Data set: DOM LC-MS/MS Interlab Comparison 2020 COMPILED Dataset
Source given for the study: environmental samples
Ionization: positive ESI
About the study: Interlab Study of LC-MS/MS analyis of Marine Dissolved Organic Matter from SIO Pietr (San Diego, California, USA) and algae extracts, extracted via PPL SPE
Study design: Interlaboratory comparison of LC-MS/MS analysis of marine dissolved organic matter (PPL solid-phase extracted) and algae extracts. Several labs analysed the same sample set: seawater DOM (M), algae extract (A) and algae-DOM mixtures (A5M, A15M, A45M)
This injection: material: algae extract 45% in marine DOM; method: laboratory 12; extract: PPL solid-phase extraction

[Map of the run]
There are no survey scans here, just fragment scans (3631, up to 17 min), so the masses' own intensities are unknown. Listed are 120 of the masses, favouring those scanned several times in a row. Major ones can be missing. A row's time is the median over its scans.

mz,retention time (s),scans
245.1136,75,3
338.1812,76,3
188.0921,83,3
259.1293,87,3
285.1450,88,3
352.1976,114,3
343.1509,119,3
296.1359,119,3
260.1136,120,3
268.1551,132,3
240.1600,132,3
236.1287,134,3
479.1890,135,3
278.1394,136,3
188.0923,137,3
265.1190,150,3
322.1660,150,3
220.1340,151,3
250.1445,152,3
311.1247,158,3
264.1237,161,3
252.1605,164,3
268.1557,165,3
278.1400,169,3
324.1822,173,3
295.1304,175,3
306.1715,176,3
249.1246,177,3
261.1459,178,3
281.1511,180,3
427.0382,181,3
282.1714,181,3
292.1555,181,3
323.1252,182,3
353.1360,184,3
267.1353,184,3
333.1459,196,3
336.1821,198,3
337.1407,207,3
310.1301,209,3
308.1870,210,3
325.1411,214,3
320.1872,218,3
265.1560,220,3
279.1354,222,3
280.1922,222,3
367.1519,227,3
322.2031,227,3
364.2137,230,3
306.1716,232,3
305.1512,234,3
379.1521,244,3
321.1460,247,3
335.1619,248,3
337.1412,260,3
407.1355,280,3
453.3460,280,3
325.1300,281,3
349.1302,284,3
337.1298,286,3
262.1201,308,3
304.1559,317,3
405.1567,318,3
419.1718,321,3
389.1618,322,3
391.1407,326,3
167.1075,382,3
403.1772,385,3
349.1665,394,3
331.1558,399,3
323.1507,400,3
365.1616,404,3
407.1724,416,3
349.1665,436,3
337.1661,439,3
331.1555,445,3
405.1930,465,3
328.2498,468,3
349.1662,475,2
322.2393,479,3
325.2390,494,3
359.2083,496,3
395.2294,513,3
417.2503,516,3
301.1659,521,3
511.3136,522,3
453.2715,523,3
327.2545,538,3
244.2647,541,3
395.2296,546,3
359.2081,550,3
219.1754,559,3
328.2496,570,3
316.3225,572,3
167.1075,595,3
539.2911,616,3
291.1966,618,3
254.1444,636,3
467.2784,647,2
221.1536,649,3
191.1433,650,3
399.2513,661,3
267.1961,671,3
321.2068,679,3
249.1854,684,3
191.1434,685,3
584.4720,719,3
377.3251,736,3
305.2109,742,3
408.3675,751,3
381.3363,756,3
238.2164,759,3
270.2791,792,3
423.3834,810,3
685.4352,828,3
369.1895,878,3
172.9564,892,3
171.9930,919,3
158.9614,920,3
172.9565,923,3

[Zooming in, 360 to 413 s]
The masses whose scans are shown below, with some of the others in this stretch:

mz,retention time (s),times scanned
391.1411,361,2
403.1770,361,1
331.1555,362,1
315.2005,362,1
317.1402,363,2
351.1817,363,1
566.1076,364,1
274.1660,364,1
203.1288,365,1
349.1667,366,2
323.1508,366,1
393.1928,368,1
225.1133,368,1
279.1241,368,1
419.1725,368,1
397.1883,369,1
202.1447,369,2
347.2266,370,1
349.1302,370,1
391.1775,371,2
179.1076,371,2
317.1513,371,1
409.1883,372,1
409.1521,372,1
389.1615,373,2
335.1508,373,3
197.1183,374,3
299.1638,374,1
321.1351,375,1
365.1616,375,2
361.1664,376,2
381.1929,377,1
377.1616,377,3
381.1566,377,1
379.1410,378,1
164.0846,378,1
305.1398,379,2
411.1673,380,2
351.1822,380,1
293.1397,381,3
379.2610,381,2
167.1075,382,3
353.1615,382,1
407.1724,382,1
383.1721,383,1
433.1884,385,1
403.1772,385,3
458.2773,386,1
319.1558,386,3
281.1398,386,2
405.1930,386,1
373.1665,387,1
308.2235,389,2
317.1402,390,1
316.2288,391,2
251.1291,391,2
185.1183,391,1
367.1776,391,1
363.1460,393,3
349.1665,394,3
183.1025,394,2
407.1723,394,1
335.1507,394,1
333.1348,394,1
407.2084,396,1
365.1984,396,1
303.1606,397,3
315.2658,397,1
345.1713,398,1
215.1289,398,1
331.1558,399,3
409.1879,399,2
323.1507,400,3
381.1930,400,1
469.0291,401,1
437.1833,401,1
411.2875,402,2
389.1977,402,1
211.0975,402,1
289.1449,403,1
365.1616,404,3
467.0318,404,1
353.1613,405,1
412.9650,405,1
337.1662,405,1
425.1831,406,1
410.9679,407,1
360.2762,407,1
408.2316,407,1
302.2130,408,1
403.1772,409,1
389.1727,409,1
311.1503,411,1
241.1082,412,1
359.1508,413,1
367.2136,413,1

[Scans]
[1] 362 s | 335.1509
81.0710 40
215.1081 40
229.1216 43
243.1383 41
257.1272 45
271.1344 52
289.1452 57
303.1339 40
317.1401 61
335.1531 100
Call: Ion C18H23O6+, likely [M+H]+ of C18H22O6; structure open.
Assigned peaks:
  81.0710 C6H9+
  215.1081 C14H15O2+ (C4H8O4 lost)
  243.1383 C16H19O2+ (C2H4O4 lost)
  271.1344 C17H19O3+ (CH2O2 + H2O lost)
  289.1452 C17H21O4+ (CH2O2 lost)
  317.1401 C18H21O5+ (H2O lost)
  335.1531 C18H23O6+ precursor

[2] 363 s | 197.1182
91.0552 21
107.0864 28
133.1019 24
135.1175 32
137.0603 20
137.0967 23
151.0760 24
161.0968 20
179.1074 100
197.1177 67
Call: Likely Loliolide, CC1(C)CC(O)CC2(C)OC(=O)C=C12 (C11H16O3, [M+H]+).
Assigned peaks:
  91.0552 C7H7+ (C4H10O3 lost)
  107.0864 C8H11+ (C3H6O3 lost)
  135.1175 C10H15+ (CH2O3 lost)
  137.0603 C8H9O2+ (C3H8O lost)
  137.0967 C9H13O+ (C2H4O2 lost)
  151.0760 C9H11O2+ (C2H6O lost)
  161.0968 C11H13O+ (2 H2O lost)
  179.1074 C11H15O2+ (H2O lost)
  197.1177 C11H17O3+ precursor
Structure candidates for C11H16O3 [M+H]+, most likely first:
  Loliolide, CC1(C)CC(O)CC2(C)OC(=O)C=C12: 82%
  not listed: 18%

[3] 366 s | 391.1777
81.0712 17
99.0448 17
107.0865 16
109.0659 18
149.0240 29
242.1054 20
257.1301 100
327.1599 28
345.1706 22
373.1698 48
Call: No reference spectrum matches. Tentative formulas, best first: C22H23N4O3+ 0.68. If right, neutral C22H22N4O3, [M+H]+. Under C22H23N4O3+: peaks explained: 373.1698 C22H21N4O2+, 257.1301 C15H17N2O2+, 149.0240 C8H5O3+, 109.0659 C7H9O+, 107.0865 C8H11+, 99.0448 C5H7O2+, 81.0712 C6H9+.

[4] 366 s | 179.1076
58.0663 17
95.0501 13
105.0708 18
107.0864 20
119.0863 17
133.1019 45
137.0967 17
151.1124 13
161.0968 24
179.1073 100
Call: Ion C11H15O2+, likely [M+H]+ of C11H14O2; structure open.
Assigned peaks:
  95.0501 C6H7O+ (C5H8O lost)
  105.0708 C8H9+ (C3H6O2 lost)
  107.0864 C8H11+ (C3H4O2 lost)
  119.0863 C9H11+ (C2H4O2 lost)
  137.0967 C9H13O+ (C2H2O lost)
  151.1124 C10H15O+ (CO lost)
  161.0968 C11H13O+ (H2O lost)
  179.1073 C11H15O2+ precursor
Structure candidates, most likely first:
  Loliolide, CC1(C)CC(O)CC2(C)OC(=O)C=C12 as [M+H-H2O]+: 19%
  4a,7-dimethyl-6,8a-dihydro-5H-chromen-2-one, CC1=CC2OC(=O)C=CC2(C)CC1 as [M+H]+: 4%
  not listed: 77%

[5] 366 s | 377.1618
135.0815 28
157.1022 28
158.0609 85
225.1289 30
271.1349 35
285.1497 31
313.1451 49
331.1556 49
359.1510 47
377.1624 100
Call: Ion C20H25O7+, likely [M+H]+ of C20H24O7; structure open.
Assigned peaks:
  157.1022 C12H13+
  225.1289 C16H17O+ (C4H8O6 lost)
  271.1349 C17H19O3+ (C3H6O4 lost)
  285.1497 C18H21O3+ (C2H4O4 lost)
  313.1451 C19H21O4+ (CH2O2 + H2O lost)
  331.1556 C19H23O5+ (CH2O2 lost)
  359.1510 C20H23O6+ (H2O lost)
  377.1624 C20H25O7+ precursor

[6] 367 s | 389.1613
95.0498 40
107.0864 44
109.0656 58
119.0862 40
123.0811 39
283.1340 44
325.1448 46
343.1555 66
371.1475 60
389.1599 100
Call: Ion C21H25O7+, likely [M+H]+ of C21H24O7; structure open.
Assigned peaks:
  95.0498 C6H7O+
  107.0864 C8H11+
  109.0656 C7H9O+
  119.0862 C9H11+
  283.1340 C18H19O3+ (C3H6O4 lost)
  325.1448 C20H21O4+ (CH2O2 + H2O lost)
  343.1555 C20H23O5+ (CH2O2 lost)
  389.1599 C21H25O7+ precursor
Structure candidates for C21H24O7 [M+H]+, most likely first:
  11,12-Epoxypukalide, C=C(C)C1CCC23OC2C(CC2(C)OC2c2cc(C(=O)OC)c(o2)C1)OC3=O: 6%
  CC(C)C12OC1C1OC13C1(C)CCC4=C(COC4=O)C1CC1OC13C2(O)C=O: 4%
  not listed: 90%

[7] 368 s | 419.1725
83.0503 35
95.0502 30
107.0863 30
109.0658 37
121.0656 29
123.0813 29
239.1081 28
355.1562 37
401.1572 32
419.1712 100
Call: Ion C22H27O8+, likely [M+H]+ of C22H26O8; structure open.
Assigned peaks:
  83.0503 C5H7O+
  95.0502 C6H7O+
  107.0863 C8H11+
  109.0658 C7H9O+
  121.0656 C8H9O+
  239.1081 C16H15O2+ (C6H12O6 lost)
  355.1562 C21H23O5+ (CH2O2 + H2O lost)
  419.1712 C22H27O8+ precursor

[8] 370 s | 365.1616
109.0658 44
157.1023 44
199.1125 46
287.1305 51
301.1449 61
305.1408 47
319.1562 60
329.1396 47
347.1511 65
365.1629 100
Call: Ion C19H25O7+, likely [M+H]+ of C19H24O7; structure open.
Assigned peaks:
  109.0658 C7H9O+
  157.1023 C12H13+
  199.1125 C14H15O+ (C5H10O6 lost)
  287.1305 C17H19O4+ (C2H6O3 lost)
  301.1449 C18H21O4+ (CH2O2 + H2O lost)
  305.1408 C17H21O5+ (C2H4O2 lost)
  319.1562 C18H23O5+ (CH2O2 lost)
  329.1396 C19H21O5+ (2 H2O lost)
  347.1511 C19H23O6+ (H2O lost)
  365.1629 C19H25O7+ precursor

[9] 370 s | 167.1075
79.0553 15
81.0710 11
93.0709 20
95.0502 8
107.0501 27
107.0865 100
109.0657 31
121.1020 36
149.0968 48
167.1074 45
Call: Ion formula C10H15O2+; adduct and structure open.
Assigned peaks:
  79.0553 C6H7+ (C4H8O2 lost)
  81.0710 C6H9+ (C4H6O2 lost)
  93.0709 C7H9+ (C3H6O2 lost)
  95.0502 C6H7O+ (C4H8O lost)
  107.0501 C7H7O+ (C3H8O lost)
  107.0865 C8H11+ (C2H4O2 lost)
  109.0657 C7H9O+ (C3H6O lost)
  149.0968 C10H13O+ (H2O lost)
  167.1074 C10H15O2+ precursor

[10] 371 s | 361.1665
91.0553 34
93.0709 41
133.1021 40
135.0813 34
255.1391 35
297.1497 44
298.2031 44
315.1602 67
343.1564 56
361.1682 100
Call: Ion C20H25O6+, likely [M+H]+ of C20H24O6; structure open.
Assigned peaks:
  91.0553 C7H7+
  93.0709 C7H9+
  255.1391 C17H19O2+ (C3H6O4 lost)
  297.1497 C19H21O3+ (CH2O2 + H2O lost)
  315.1602 C19H23O4+ (CH2O2 lost)
  343.1564 C20H23O5+ (H2O lost)
  361.1682 C20H25O6+ precursor
Structure candidates for C20H24O6 [M+H]+, most likely first:
  Triptolide, CC(C)C12OC1C1OC13C1(C)CCC4=C(COC4=O)C1CC1OC13C2O: 44%
  not listed: 56%

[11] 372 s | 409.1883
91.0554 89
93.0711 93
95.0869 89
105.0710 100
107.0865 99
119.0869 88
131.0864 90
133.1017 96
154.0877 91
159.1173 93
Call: Best ion formula, uncertain: C21H29O8+.
Assigned peaks:
  91.0554 C7H7+
  93.0711 C7H9+
  95.0869 C7H11+
  105.0710 C8H9+
  107.0865 C8H11+
  119.0869 C9H11+
  131.0864 C10H11+
  159.1173 C12H15+

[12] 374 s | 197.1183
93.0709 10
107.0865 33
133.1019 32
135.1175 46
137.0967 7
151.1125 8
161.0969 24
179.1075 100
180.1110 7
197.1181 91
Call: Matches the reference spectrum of Loliolide. Formula C11H16O3, ion [M+H]+, structure CC1(C)CC(O)CC2(C)OC(=O)C=C12.
Assigned peaks:
  93.0709 C7H9+ (C4H8O3 lost)
  107.0865 C8H11+ (C3H6O3 lost)
  135.1175 C10H15+ (CH2O3 lost)
  137.0967 C9H13O+ (C2H4O2 lost)
  151.1125 C10H15O+ (CH2O2 lost)
  161.0969 C11H13O+ (2 H2O lost)
  179.1075 C11H15O2+ (H2O lost)
  197.1181 C11H17O3+ precursor

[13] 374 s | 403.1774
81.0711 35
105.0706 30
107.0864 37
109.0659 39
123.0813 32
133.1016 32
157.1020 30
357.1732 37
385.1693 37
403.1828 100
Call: Ion formula C22H27O7+; adduct and structure open.
Assigned peaks:
  81.0711 C6H9+
  105.0706 C8H9+
  107.0864 C8H11+
  109.0659 C7H9O+
  157.1020 C12H13+
  357.1732 C21H25O5+ (CH2O2 lost)

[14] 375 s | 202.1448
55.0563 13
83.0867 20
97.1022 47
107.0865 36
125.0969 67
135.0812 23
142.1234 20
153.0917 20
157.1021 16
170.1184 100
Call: Ion C10H20NO3+, likely [M+H]+ of C10H19NO3; structure open. Class: Fatty Acyls.
Assigned peaks:
  83.0867 C6H11+ (C4H9NO3 lost)
  97.1022 C7H13+ (C3H7NO3 lost)
  107.0865 C8H11+
  125.0969 C8H13O+ (C2H7NO2 lost)
  142.1234 C8H16NO+ (C2H4O2 lost)
  153.0917 C9H13O2+
  170.1184 C9H16NO2+ (CH4O lost)
Structure candidates for C10H19NO3 [M+H]+, most likely first:
  methyl 9-amino-9-oxononanoate, COC(=O)CCCCCCCC(N)=O: 42%
  10-amino-10-oxodecanoic acid, NC(=O)CCCCCCCCC(=O)O: 3%
  8-amino-3,6-dimethyl-8-oxooctanoic acid, CC(CCC(C)CC(=O)O)CC(N)=O: 3%
  not listed: 52%

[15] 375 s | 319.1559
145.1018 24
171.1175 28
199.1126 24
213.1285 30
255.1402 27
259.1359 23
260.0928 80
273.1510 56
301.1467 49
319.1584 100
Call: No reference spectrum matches. No confident formula. Mass differences fit H2O to 301.1467, CH2O2 to 273.1510, C2H4O2 to 259.1359, CH2O2 + H2O to 255.1402. By mass alone: 171.1175 C13H15+, 145.1018 C11H13+.

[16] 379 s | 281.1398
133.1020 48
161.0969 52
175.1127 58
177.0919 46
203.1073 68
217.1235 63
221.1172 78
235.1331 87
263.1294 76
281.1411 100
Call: Ion C15H21O5+, likely [M+H]+ of C15H20O5; structure open.
Assigned peaks:
  161.0969 C11H13O+ (C4H8O4 lost)
  175.1127 C12H15O+ (C3H6O4 lost)
  177.0919 C11H13O2+ (C4H8O3 lost)
  203.1073 C13H15O2+ (C2H6O3 lost)
  217.1235 C14H17O2+ (CH2O2 + H2O lost)
  221.1172 C13H17O3+ (C2H4O2 lost)
  235.1331 C14H19O3+ (CH2O2 lost)
  263.1294 C15H19O4+ (H2O lost)
  281.1411 C15H21O5+ precursor

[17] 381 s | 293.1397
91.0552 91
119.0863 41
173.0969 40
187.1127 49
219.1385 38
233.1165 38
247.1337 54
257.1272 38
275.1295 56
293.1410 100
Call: Ion formula C16H21O5+; adduct and structure open.
Assigned peaks:
  91.0552 C7H7+
  119.0863 C9H11+ (C7H10O5 lost)
  173.0969 C12H13O+ (C4H8O4 lost)
  187.1127 C13H15O+ (C3H6O4 lost)
  219.1385 C14H19O2+ (C2H2O3 lost)
  247.1337 C15H19O3+ (CH2O2 lost)
  275.1295 C16H19O4+ (H2O lost)
  293.1410 C16H21O5+ precursor

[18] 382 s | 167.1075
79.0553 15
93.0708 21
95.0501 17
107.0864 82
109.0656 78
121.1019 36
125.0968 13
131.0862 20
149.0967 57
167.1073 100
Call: Ion formula C10H15O2+; adduct and structure open.
Assigned peaks:
  79.0553 C6H7+ (C4H8O2 lost)
  93.0708 C7H9+ (C3H6O2 lost)
  95.0501 C6H7O+ (C4H8O lost)
  107.0864 C8H11+ (C2H4O2 lost)
  109.0656 C7H9O+ (C3H6O lost)
  125.0968 C8H13O+ (C2H2O lost)
  131.0862 C10H11+ (2 H2O lost)
  149.0967 C10H13O+ (H2O lost)
  167.1073 C10H15O2+ precursor

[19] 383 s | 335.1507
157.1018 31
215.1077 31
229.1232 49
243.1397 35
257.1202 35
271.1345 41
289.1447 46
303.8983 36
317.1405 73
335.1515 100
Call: Ion formula C18H23O6+; adduct and structure open.
Assigned peaks:
  157.1018 C12H13+ (C6H10O6 lost)
  215.1077 C14H15O2+ (C4H8O4 lost)
  229.1232 C15H17O2+ (C3H6O4 lost)
  243.1397 C16H19O2+ (C2H4O4 lost)
  257.1202 C16H17O3+ (C2H6O3 lost)
  271.1345 C17H19O3+ (CH2O2 + H2O lost)
  289.1447 C17H21O4+ (CH2O2 lost)
  317.1405 C18H21O5+ (H2O lost)
  335.1515 C18H23O6+ precursor

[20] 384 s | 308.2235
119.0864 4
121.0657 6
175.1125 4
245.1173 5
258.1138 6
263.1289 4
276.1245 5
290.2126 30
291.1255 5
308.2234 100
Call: Ion formula C18H30NO3+; adduct and structure open.
Assigned peaks:
  119.0864 C9H11+ (C9H19NO3 lost)
  121.0657 C8H9O+ (C10H21NO2 lost)
  175.1125 C12H15O+ (C6H15NO2 lost)
  290.2126 C18H28NO2+ (H2O lost)
  308.2234 C18H30NO3+ precursor

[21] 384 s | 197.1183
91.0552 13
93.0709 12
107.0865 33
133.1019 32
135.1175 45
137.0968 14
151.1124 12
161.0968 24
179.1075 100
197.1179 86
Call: C11H16O3, seen as [M+H]+. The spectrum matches Loliolide, CC1(C)CC(O)CC2(C)OC(=O)C=C12 (MSI level 2).
Assigned peaks:
  91.0552 C7H7+ (C4H10O3 lost)
  93.0709 C7H9+ (C4H8O3 lost)
  107.0865 C8H11+ (C3H6O3 lost)
  135.1175 C10H15+ (CH2O3 lost)
  137.0968 C9H13O+ (C2H4O2 lost)
  151.1124 C10H15O+ (CH2O2 lost)
  161.0968 C11H13O+ (2 H2O lost)
  179.1075 C11H15O2+ (H2O lost)
  197.1179 C11H17O3+ precursor

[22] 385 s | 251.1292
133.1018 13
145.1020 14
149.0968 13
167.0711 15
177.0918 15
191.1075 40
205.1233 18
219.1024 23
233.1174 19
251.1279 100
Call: Ion formula C14H19O4+; adduct and structure open.
Assigned peaks:
  145.1020 C11H13+ (C3H6O4 lost)
  149.0968 C10H13O+ (C4H6O3 lost)
  167.0711 C9H11O3+ (C5H8O lost)
  177.0918 C11H13O2+ (C3H6O2 lost)
  191.1075 C12H15O2+ (C2H4O2 lost)
  205.1233 C13H17O2+ (CH2O2 lost)
  219.1024 C13H15O3+ (CH4O lost)
  233.1174 C14H17O3+ (H2O lost)
  251.1279 C14H19O4+ precursor

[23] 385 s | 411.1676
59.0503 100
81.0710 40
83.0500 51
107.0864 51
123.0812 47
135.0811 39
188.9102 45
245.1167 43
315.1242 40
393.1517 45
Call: Ion C20H27O9+, likely [M+H]+ of C20H26O9; structure open.
Assigned peaks:
  59.0503 C3H7O+
  81.0710 C6H9+
  83.0500 C5H7O+
  107.0864 C8H11+
  315.1242 C18H19O5+

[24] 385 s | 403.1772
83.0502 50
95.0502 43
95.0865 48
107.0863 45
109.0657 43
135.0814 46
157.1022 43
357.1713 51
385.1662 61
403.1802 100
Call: Ion C22H27O7+, likely [M+H]+ of C22H26O7; structure open.
Assigned peaks:
  83.0502 C5H7O+
  95.0502 C6H7O+
  95.0865 C7H11+
  107.0863 C8H11+
  109.0657 C7H9O+
  157.1022 C12H13+
  357.1713 C21H25O5+ (CH2O2 lost)
  385.1662 C22H25O6+ (H2O lost)
  403.1802 C22H27O7+ precursor

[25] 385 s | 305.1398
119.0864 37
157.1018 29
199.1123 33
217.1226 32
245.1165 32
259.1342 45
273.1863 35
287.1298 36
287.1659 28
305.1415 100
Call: Ion formula C17H21O5+; adduct and structure open.
Assigned peaks:
  119.0864 C9H11+ (C8H10O5 lost)
  157.1018 C12H13+ (C5H8O5 lost)
  199.1123 C14H15O+ (C3H6O4 lost)
  217.1226 C14H17O2+ (C3H4O3 lost)
  259.1342 C16H19O3+ (CH2O2 lost)
  287.1298 C17H19O4+ (H2O lost)
  305.1415 C17H21O5+ precursor

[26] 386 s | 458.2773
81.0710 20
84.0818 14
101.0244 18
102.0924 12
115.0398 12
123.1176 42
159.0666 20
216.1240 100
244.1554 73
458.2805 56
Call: Tentatively CCCOC(=O)CCC(=O)OC1CC(C)(C)N(CCOC(=O)CCC(=O)OC)C(C)(C)C1 (C23H39NO8, [M+H]+). Class: Carboxylic acids and derivatives.
Assigned peaks:
  81.0710 C6H9+
  84.0818 C5H10N+
  101.0244 C4H5O3+
  102.0924 C5H12NO+
  115.0398 C5H7O3+
  123.1176 C9H15+
  159.0666 C7H11O4+
  216.1240 C10H18NO4+
  244.1554 C12H22NO4+
  458.2805 C23H40NO8+ precursor
Structure candidates for C23H39NO8 [M+H]+, most likely first:
  CCCOC(=O)CCC(=O)OC1CC(C)(C)N(CCOC(=O)CCC(=O)OC)C(C)(C)C1: 61%
  not listed: 39%

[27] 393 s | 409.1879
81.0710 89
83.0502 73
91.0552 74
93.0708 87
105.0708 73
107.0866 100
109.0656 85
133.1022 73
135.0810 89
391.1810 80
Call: Ion C21H29O8+, likely [M+H]+ of C21H28O8; structure open.
Assigned peaks:
  81.0710 C6H9+
  83.0502 C5H7O+
  91.0552 C7H7+
  93.0708 C7H9+
  105.0708 C8H9+
  107.0866 C8H11+
  109.0656 C7H9O+
Structure candidates for C21H28O8 [M+H]+, most likely first:
  COC1=CCC2CC3OC(=O)CC4(O)C(C)(O)C5OCOC5C(C2(C)C1=O)C34C: 9%
  COC1=C(C)C2(O)CC(=O)OC3CC4C(C)C(O)C(O)C(=O)C4(C)C(C1=O)C32C (in silico): 5%
  COC(C)=C1CC2(OC1=O)C1OC1C1(O)C3C(=O)OC(C3C(C)C)C(OC)C21C: 5%
  not listed: 81%

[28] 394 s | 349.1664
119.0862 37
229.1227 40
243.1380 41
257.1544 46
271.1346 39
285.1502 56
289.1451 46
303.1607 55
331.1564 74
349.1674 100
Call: Ion formula C19H25O6+; adduct and structure open.
Assigned peaks:
  119.0862 C9H11+
  229.1227 C15H17O2+ (C4H8O4 lost)
  243.1380 C16H19O2+ (C3H6O4 lost)
  257.1544 C17H21O2+ (C2H4O4 lost)
  271.1346 C17H19O3+ (C2H6O3 lost)
  285.1502 C18H21O3+ (CH2O2 + H2O lost)
  289.1451 C17H21O4+ (C2H4O2 lost)
  303.1607 C18H23O4+ (CH2O2 lost)
  331.1564 C19H23O5+ (H2O lost)
  349.1674 C19H25O6+ precursor

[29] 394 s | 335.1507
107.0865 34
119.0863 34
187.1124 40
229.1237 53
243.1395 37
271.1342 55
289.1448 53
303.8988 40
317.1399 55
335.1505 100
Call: Ion C18H23O6+, likely [M+H]+ of C18H22O6; structure open.
Assigned peaks:
  107.0865 C8H11+
  119.0863 C9H11+
  187.1124 C13H15O+ (C5H8O5 lost)
  229.1237 C15H17O2+ (C3H6O4 lost)
  243.1395 C16H19O2+ (C2H4O4 lost)
  271.1342 C17H19O3+ (CH2O2 + H2O lost)
  289.1448 C17H21O4+ (CH2O2 lost)
  317.1399 C18H21O5+ (H2O lost)
  335.1505 C18H23O6+ precursor

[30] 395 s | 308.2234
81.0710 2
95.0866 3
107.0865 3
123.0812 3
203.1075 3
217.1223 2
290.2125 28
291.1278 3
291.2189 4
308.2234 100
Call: Ion formula C18H30NO3+; adduct and structure open.
Assigned peaks:
  81.0710 C6H9+
  95.0866 C7H11+
  107.0865 C8H11+
  290.2125 C18H28NO2+ (H2O lost)
  308.2234 C18H30NO3+ precursor

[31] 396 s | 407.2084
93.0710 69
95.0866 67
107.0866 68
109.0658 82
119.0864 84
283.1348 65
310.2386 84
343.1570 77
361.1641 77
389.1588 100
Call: Ion C22H31O7+, likely [M+H]+ of C22H30O7; structure open.
Assigned peaks:
  93.0710 C7H9+
  95.0866 C7H11+
  107.0866 C8H11+
  109.0658 C7H9O+
  119.0864 C9H11+
  343.1570 C20H23O5+

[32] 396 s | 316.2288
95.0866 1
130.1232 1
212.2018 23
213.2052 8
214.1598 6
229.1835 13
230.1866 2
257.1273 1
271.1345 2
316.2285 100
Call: Ion formula C20H30NO2+; adduct and structure open.
Assigned peaks:
  95.0866 C7H11+
  130.1232 C7H16NO+ (C13H14O lost)
  212.2018 C13H26NO+ (C7H4O lost)
  214.1598 C15H20N+ (C5H10O2 lost)
  229.1835 C16H23N+•
  316.2285 C20H30NO2+ precursor

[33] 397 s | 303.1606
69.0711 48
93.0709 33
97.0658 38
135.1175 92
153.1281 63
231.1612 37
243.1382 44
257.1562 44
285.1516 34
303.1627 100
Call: Ion formula C18H23O4+; adduct and structure open.
Assigned peaks:
  69.0711 C5H9+
  93.0709 C7H9+
  97.0658 C6H9O+
  135.1175 C10H15+ (C8H8O4 lost)
  153.1281 C10H17O+ (C8H6O3 lost)
  243.1382 C16H19O2+ (C2H4O2 lost)
  257.1562 C17H21O2+ (CH2O2 lost)
  285.1516 C18H21O3+ (H2O lost)
  303.1627 C18H23O4+ precursor

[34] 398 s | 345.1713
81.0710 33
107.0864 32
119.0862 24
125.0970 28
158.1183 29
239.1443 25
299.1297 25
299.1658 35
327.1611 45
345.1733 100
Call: Ion C20H25O5+, likely [M+H]+ of C20H24O5; structure open.
Assigned peaks:
  81.0710 C6H9+
  107.0864 C8H11+
  119.0862 C9H11+
  125.0970 C8H13O+
  239.1443 C17H19O+ (C3H6O4 lost)
  299.1297 C18H19O4+ (C2H6O lost)
  299.1658 C19H23O3+ (CH2O2 lost)
  327.1611 C20H23O4+ (H2O lost)
  345.1733 C20H25O5+ precursor

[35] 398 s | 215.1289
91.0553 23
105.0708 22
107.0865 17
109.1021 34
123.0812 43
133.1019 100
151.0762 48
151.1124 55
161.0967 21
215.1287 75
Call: Ion C11H19O4+, likely [M+H]+ of C11H18O4; structure open.
Assigned peaks:
  91.0553 C7H7+
  105.0708 C8H9+
  107.0865 C8H11+ (C3H8O4 lost)
  109.1021 C8H13+ (C3H6O4 lost)
  151.0762 C9H11O2+
  151.1124 C10H15O+ (CH2O2 + H2O lost)
  161.0967 C11H13O+ (3 H2O lost)
  215.1287 C11H19O4+ precursor

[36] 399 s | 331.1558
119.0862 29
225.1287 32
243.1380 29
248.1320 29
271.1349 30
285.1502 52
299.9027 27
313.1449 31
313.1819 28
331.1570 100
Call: Ion formula C19H23O5+; adduct and structure open.
Assigned peaks:
  119.0862 C9H11+
  225.1287 C16H17O+ (C3H6O4 lost)
  243.1380 C16H19O2+ (C3H4O3 lost)
  271.1349 C17H19O3+ (C2H4O2 lost)
  285.1502 C18H21O3+ (CH2O2 lost)
  313.1449 C19H21O4+ (H2O lost)
  331.1570 C19H23O5+ precursor

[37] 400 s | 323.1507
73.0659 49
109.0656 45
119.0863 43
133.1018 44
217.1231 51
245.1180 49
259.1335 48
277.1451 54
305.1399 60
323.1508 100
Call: Best ion formula, uncertain: C17H23O6+. This scan alone may not settle the call.
Assigned peaks:
  73.0659 C4H9O+
  109.0656 C7H9O+
  119.0863 C9H11+
  217.1231 C14H17O2+ (C3H6O4 lost)
  245.1180 C15H17O3+ (C2H6O3 lost)
  259.1335 C16H19O3+ (CH2O2 + H2O lost)
  277.1451 C16H21O4+ (CH2O2 lost)
  305.1399 C17H21O5+ (H2O lost)
  323.1508 C17H23O6+ precursor

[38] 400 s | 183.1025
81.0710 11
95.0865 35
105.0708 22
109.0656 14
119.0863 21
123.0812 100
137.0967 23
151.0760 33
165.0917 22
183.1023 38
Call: Ion formula C10H15O3+; adduct and structure open.
Assigned peaks:
  81.0710 C6H9+ (C4H6O3 lost)
  95.0865 C7H11+ (C3H4O3 lost)
  105.0708 C8H9+ (C2H6O3 lost)
  109.0656 C7H9O+ (C3H6O2 lost)
  119.0863 C9H11+ (CH2O2 + H2O lost)
  137.0967 C9H13O+ (CH2O2 lost)
  151.0760 C9H11O2+ (CH4O lost)
  165.0917 C10H13O2+ (H2O lost)
  183.1023 C10H15O3+ precursor

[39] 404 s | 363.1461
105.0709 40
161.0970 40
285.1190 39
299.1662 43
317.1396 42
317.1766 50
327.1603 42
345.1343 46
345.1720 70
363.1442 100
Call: Ion C19H23O7+, likely [M+H]+ of C19H22O7; structure open.
Assigned peaks:
  105.0709 C8H9+
  161.0970 C11H13O+
  317.1396 C18H21O5+ (CH2O2 lost)
  345.1343 C19H21O6+ (H2O lost)
  363.1442 C19H23O7+ precursor
Structure candidates for C19H22O7 [M+H]+, most likely first:
  Nagilactone C, CC(C)c1oc(=O)cc2c1C(O)C1OC(=O)C3(C)C(O)C4OC4C2(C)C13: 7%
  CC1C(=O)OC2CC34C5OC(=O)C3(OC3OC(=O)C(C)C34C(C)C5C)C21: 4%
  not listed: 89%

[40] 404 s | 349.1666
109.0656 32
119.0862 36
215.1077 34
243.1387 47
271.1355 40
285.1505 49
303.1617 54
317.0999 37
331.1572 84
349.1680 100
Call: Ion formula C19H25O6+; adduct and structure open.
Assigned peaks:
  109.0656 C7H9O+
  119.0862 C9H11+
  215.1077 C14H15O2+ (C5H10O4 lost)
  243.1387 C16H19O2+ (C3H6O4 lost)
  271.1355 C17H19O3+ (C2H6O3 lost)
  285.1505 C18H21O3+ (CH2O2 + H2O lost)
  303.1617 C18H23O4+ (CH2O2 lost)
  331.1572 C19H23O5+ (H2O lost)
  349.1680 C19H25O6+ precursor

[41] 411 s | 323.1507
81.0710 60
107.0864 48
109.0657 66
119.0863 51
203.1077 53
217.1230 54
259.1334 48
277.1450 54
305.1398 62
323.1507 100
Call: Ion C17H23O6+, likely [M+H]+ of C17H22O6; structure open.
Assigned peaks:
  81.0710 C6H9+
  107.0864 C8H11+
  109.0657 C7H9O+
  119.0863 C9H11+
  203.1077 C13H15O2+ (C4H8O4 lost)
  217.1230 C14H17O2+ (C3H6O4 lost)
  259.1334 C16H19O3+ (CH2O2 + H2O lost)
  277.1450 C16H21O4+ (CH2O2 lost)
  305.1398 C17H21O5+ (H2O lost)
  323.1507 C17H23O6+ precursor

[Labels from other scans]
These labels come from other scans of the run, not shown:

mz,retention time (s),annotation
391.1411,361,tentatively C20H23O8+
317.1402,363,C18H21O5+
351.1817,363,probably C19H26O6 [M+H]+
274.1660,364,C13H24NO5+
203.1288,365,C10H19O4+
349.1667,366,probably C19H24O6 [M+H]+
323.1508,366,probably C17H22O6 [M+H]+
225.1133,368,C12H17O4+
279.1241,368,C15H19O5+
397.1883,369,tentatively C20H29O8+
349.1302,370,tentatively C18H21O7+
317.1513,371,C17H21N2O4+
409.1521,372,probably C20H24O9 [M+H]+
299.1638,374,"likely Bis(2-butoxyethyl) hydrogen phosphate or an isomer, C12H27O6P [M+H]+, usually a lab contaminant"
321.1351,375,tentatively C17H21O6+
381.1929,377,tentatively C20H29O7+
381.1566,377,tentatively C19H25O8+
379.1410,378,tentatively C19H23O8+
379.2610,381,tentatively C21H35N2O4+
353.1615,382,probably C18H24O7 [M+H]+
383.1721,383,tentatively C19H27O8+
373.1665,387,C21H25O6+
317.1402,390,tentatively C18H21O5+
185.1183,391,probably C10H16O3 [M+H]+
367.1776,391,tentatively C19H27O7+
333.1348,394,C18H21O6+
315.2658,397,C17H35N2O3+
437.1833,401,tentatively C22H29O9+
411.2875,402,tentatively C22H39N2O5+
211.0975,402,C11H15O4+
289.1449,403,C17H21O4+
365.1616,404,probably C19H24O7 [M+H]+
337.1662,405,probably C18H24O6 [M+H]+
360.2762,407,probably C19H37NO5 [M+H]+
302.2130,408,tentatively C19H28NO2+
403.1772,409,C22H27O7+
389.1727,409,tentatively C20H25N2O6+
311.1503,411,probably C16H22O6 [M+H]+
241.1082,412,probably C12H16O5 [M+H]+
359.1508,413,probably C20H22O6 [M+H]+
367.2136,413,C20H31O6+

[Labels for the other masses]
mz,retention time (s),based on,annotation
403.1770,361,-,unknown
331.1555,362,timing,probably [M+H-H2O]+ of the molecule that gives 349.1667 (C19H24O6)
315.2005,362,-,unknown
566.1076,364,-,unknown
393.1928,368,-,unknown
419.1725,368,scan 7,probably C22H26O8 [M+H]+
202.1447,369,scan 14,probably C10H19NO3 [M+H]+
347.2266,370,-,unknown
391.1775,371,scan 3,unknown
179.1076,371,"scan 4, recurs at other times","probably C11H14O2 [M+H]+ (perhaps background, or a peak's tail)"
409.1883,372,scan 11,tentatively C21H29O8+
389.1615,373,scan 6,probably C21H24O7 [M+H]+
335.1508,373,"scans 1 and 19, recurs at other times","probably C18H22O6 [M+H]+ (perhaps background, or a peak's tail)"
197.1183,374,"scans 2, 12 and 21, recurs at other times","likely Loliolide, C11H16O3 [M+H]+ (perhaps background, or a peak's tail)"
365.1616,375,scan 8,probably C19H24O7 [M+H]+
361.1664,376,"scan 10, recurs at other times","probably C20H24O6 [M+H]+ (perhaps background, or a peak's tail)"
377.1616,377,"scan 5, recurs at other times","probably C20H24O7 [M+H]+ (perhaps background, or a peak's tail)"
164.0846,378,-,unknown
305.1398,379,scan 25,C17H21O5+
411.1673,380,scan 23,probably C20H26O9 [M+H]+
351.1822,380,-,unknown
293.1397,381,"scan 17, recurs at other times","C16H21O5+ (perhaps background, or a peak's tail)"
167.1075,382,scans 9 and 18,C10H15O2+
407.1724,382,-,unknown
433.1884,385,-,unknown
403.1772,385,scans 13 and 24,probably C22H26O7 [M+H]+
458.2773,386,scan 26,"tentatively CCCOC(=O)CCC(=O)OC1CC(C)(C)N(CCOC(=O)CCC(=O)OC)C(C)(C)C1, C23H39NO8 [M+H]+, usually a lab contaminant"
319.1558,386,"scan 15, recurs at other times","unknown (perhaps background, or a peak's tail)"
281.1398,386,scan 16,probably C15H20O5 [M+H]+
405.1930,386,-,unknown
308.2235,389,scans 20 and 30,C18H30NO3+
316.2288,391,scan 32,C20H30NO2+
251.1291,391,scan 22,C14H19O4+
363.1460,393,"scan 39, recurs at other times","probably C19H22O7 [M+H]+ (perhaps background, or a peak's tail)"
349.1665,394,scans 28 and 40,C19H25O6+
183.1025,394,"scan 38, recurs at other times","C10H15O3+ (perhaps background, or a peak's tail)"
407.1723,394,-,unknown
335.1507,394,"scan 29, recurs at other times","probably C18H22O6 [M+H]+ (perhaps background, or a peak's tail)"
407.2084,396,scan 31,probably C22H30O7 [M+H]+
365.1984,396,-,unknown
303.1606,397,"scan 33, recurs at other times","C18H23O4+ (perhaps background, or a peak's tail)"
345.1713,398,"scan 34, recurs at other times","probably C20H24O5 [M+H]+ (perhaps background, or a peak's tail)"
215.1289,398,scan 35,probably C11H18O4 [M+H]+
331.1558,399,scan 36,C19H23O5+
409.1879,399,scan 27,probably C21H28O8 [M+H]+
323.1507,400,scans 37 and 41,probably C17H22O6 [M+H]+
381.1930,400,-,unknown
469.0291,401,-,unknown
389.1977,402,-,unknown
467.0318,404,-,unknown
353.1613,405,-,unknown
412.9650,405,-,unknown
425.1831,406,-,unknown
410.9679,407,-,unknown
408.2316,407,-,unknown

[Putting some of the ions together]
- At 366 s, 2 masses probably come from one molecule, C19H24O6: 349.1667 [M+H]+ and 331.1555 [M+H-H2O]+.